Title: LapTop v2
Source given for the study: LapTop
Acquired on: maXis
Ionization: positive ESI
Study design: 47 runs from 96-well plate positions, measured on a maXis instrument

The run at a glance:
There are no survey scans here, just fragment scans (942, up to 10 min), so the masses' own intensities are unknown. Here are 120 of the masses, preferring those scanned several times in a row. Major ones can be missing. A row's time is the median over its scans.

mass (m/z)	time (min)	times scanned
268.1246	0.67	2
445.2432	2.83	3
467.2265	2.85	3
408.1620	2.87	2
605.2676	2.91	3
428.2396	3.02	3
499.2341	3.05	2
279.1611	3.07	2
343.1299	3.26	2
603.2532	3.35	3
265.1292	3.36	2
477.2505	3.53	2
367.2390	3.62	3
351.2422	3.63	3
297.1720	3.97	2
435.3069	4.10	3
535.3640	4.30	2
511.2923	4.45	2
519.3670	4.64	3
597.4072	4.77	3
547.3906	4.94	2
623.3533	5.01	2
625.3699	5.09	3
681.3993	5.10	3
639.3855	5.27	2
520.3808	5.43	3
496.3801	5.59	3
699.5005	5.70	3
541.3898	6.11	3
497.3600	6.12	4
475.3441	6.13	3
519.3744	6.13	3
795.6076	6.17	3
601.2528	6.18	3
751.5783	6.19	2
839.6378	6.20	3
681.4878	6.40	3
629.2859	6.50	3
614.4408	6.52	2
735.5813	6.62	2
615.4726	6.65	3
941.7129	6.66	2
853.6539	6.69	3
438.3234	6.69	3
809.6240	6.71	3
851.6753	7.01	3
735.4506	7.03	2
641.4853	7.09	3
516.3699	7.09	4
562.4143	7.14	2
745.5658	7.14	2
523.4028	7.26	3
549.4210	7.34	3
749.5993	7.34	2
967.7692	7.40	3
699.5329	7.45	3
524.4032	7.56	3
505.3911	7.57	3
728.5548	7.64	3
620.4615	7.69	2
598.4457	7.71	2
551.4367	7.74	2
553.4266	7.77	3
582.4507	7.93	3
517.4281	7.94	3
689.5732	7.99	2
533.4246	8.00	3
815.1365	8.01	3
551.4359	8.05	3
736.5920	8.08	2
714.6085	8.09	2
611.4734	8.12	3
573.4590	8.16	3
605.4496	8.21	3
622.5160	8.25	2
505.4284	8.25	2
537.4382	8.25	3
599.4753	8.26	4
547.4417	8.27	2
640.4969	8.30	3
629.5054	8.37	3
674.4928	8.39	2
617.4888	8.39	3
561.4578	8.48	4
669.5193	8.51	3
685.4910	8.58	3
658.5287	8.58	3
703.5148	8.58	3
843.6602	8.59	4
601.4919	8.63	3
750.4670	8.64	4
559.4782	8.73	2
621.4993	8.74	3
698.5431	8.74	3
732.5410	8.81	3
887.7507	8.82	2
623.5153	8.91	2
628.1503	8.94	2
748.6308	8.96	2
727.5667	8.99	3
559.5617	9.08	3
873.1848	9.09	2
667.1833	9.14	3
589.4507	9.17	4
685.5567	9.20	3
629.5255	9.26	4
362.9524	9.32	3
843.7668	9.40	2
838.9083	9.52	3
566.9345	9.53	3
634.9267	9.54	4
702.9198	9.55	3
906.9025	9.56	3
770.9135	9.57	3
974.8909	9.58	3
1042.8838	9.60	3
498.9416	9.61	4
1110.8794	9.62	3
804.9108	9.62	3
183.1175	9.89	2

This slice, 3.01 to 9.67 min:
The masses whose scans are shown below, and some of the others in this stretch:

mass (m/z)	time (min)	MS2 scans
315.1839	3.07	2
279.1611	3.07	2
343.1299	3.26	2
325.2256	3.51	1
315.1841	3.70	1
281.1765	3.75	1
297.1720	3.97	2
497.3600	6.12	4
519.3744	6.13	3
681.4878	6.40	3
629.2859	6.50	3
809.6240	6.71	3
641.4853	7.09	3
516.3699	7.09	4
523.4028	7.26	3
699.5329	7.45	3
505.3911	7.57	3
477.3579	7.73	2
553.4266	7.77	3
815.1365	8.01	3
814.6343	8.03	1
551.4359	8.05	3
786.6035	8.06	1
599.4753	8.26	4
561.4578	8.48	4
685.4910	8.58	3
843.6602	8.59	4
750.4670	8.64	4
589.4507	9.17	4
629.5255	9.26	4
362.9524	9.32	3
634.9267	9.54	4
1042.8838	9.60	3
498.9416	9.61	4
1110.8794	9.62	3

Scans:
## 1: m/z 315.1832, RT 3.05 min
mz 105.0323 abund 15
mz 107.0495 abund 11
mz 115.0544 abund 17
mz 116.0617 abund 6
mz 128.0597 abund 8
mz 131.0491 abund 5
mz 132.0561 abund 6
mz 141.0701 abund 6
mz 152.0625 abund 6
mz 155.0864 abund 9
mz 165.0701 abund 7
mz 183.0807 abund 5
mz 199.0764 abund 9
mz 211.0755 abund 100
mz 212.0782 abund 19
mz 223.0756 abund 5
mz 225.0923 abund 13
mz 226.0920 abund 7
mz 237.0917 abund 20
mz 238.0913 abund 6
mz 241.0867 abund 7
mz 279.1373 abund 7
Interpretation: Reads as calcium adduct ion (CaC13H29N3O3+). Confidence 0.55.

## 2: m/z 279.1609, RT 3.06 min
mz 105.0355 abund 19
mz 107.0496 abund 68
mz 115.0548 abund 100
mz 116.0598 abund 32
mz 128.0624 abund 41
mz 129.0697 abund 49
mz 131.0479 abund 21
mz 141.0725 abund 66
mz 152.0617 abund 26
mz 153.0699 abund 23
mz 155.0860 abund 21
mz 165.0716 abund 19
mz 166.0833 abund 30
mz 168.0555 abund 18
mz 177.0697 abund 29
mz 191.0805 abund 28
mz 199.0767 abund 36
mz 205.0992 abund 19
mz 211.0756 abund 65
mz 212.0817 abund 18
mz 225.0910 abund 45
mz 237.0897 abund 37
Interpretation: Ion formula probably C16H23O4+. Much of the strong signal is not assigned to this ion.

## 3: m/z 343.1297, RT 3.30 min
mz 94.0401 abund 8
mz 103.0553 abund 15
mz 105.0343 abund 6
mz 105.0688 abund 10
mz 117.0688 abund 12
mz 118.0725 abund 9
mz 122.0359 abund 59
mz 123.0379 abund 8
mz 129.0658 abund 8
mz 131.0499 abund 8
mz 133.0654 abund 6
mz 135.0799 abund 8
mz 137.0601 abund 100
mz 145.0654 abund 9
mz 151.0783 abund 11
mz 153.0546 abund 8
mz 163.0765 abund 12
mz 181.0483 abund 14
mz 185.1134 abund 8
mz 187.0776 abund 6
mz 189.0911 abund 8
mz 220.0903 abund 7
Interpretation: Ion formula probably C18H19N2O5+. A better scan would help confirm this. Confidence 0.61.
Fragment ions:
105.0343 = C7H5O+
122.0359 = C7H6O2+•
129.0658 = C5H9N2O2+
131.0499 = C9H7O+
133.0654 = C9H9O+
135.0799 = C9H11O+
137.0601 = C8H9O2+
145.0654 = C10H9O+ loss of C8H10N2O4
153.0546 = C8H9O3+ loss of C10H10N2O2
189.0911 = C12H13O2+ loss of C6H6N2O3

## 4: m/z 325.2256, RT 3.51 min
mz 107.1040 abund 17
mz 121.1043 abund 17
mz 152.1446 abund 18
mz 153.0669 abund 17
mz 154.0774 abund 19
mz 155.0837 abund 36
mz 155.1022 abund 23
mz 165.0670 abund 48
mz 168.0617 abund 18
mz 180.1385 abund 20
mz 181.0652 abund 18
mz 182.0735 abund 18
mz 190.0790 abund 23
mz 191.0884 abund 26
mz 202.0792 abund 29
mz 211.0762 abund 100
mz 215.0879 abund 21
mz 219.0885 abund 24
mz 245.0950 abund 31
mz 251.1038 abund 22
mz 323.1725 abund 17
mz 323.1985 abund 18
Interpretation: Ion formula probably C21H29N2O+. A better scan would help confirm this. Much of the strong signal is not assigned to this ion.

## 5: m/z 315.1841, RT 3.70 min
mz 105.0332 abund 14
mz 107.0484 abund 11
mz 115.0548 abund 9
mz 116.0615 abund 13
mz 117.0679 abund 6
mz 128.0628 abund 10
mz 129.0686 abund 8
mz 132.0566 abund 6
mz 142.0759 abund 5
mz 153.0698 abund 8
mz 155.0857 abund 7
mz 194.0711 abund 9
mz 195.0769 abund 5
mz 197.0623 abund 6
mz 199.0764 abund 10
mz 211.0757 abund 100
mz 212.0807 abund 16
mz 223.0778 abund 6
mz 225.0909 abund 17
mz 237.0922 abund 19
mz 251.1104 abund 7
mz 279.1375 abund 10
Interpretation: Reads as calcium adduct ion (CaC13H29N3O3+). Confidence 0.55.

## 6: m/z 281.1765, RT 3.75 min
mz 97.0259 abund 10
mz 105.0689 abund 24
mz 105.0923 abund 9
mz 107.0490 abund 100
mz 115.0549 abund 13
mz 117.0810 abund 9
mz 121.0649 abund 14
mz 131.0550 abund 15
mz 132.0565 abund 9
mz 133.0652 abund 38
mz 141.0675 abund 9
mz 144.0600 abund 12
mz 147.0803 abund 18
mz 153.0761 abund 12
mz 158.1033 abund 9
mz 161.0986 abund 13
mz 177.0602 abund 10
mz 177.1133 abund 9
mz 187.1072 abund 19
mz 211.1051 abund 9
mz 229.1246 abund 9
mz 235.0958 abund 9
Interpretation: Ion formula probably C16H25O4+. Confidence 0.59.
Fragment ions:
105.0689 = C8H9+ loss of C8H16O4
107.0490 = C7H7O+ loss of C9H18O3
115.0549 = C9H7+
121.0649 = C8H9O+ loss of C8H16O3
133.0652 = C9H9O+ loss of C7H16O3
147.0803 = C10H11O+ loss of C6H14O3

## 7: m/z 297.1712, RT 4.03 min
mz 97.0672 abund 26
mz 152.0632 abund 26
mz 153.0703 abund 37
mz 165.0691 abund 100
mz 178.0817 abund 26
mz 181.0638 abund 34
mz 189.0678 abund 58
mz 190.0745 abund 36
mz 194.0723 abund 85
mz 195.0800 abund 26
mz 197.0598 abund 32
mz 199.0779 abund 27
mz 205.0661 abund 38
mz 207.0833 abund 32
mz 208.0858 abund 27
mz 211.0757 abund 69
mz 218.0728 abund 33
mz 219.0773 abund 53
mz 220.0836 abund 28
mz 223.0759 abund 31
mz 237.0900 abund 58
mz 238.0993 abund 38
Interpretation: Tentatively Propizepine, CC(CN1C(=O)c2cccnc2Nc2ccccc21)N(C)C (C17H20N4O, [M+H]+).

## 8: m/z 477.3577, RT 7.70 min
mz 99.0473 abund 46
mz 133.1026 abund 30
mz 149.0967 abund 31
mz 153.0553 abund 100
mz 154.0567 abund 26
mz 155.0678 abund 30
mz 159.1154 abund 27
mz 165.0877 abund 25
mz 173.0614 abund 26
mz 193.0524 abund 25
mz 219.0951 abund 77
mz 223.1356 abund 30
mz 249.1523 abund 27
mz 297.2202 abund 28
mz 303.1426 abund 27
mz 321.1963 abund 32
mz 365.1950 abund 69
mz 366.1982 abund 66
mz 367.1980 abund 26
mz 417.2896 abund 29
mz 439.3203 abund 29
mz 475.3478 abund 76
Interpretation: Ion formula probably C29H49O5+.

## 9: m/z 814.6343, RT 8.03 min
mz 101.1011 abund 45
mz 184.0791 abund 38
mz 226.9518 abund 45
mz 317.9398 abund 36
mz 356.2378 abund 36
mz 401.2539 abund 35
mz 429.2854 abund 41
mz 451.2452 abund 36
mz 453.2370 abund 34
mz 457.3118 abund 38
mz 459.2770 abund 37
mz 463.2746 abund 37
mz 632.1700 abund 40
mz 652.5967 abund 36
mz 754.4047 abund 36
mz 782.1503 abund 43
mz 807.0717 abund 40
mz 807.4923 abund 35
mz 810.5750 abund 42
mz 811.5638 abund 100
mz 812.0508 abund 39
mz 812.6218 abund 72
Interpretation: Ion formula probably C46H89NO8P+.

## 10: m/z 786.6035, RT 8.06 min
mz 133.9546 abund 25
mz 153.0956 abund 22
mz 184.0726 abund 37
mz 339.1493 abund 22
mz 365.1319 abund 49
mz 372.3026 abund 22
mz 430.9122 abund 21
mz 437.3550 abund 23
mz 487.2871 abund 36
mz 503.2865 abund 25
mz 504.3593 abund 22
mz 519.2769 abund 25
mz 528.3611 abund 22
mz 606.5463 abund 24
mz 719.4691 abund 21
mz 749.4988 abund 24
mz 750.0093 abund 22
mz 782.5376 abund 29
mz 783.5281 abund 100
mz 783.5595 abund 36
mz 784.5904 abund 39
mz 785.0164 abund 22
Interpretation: Ion formula probably C44H85NO8P+.

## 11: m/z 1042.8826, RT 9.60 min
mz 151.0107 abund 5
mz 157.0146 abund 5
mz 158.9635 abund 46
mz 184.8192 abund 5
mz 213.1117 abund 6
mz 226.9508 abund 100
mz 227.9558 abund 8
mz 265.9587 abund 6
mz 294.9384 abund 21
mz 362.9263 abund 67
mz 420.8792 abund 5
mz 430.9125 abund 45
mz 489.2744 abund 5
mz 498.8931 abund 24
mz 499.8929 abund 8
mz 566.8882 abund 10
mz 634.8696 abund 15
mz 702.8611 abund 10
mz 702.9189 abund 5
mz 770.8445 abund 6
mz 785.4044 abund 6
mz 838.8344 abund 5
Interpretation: Reads as salt cluster ion (C18H32O28P2Na9K2+). Confidence 0.57.

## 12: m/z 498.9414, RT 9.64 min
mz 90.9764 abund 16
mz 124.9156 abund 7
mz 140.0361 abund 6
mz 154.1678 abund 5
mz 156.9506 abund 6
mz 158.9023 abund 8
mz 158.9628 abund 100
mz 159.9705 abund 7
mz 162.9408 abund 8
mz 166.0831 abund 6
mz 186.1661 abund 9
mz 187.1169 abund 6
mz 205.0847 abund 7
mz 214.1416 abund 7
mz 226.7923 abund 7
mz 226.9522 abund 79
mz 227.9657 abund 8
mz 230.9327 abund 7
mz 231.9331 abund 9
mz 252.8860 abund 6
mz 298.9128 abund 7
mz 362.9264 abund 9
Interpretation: Likely inorganic or metal-containing ion. Confidence 0.65.

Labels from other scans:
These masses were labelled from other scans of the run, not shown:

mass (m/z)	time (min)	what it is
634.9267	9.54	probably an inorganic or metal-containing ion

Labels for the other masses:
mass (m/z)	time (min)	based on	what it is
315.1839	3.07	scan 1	probably a calcium adduct ion
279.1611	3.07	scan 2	tentatively C16H23O4+ (the spectrum may be mixed)
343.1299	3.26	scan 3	tentatively C18H19N2O5+
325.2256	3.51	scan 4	tentatively C21H29N2O+ (the spectrum may be mixed)
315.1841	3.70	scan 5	probably a calcium adduct ion
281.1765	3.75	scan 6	tentatively C16H25O4+
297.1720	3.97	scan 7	tentatively Propizepine, C17H20N4O [M+H]+
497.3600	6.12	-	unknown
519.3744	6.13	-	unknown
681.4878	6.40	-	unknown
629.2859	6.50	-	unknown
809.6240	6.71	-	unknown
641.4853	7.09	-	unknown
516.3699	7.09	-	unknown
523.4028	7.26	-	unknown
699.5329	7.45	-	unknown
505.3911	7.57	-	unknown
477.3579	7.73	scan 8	tentatively C29H49O5+
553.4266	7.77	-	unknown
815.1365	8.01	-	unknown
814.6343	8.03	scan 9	tentatively C46H89NO8P+
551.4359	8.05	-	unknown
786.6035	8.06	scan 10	tentatively C44H85NO8P+
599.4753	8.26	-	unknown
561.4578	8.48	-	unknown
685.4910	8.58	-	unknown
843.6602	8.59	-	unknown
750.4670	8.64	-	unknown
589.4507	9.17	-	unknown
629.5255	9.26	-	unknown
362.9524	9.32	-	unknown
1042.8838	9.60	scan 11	probably a salt cluster ion
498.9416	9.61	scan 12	probably an inorganic or metal-containing ion
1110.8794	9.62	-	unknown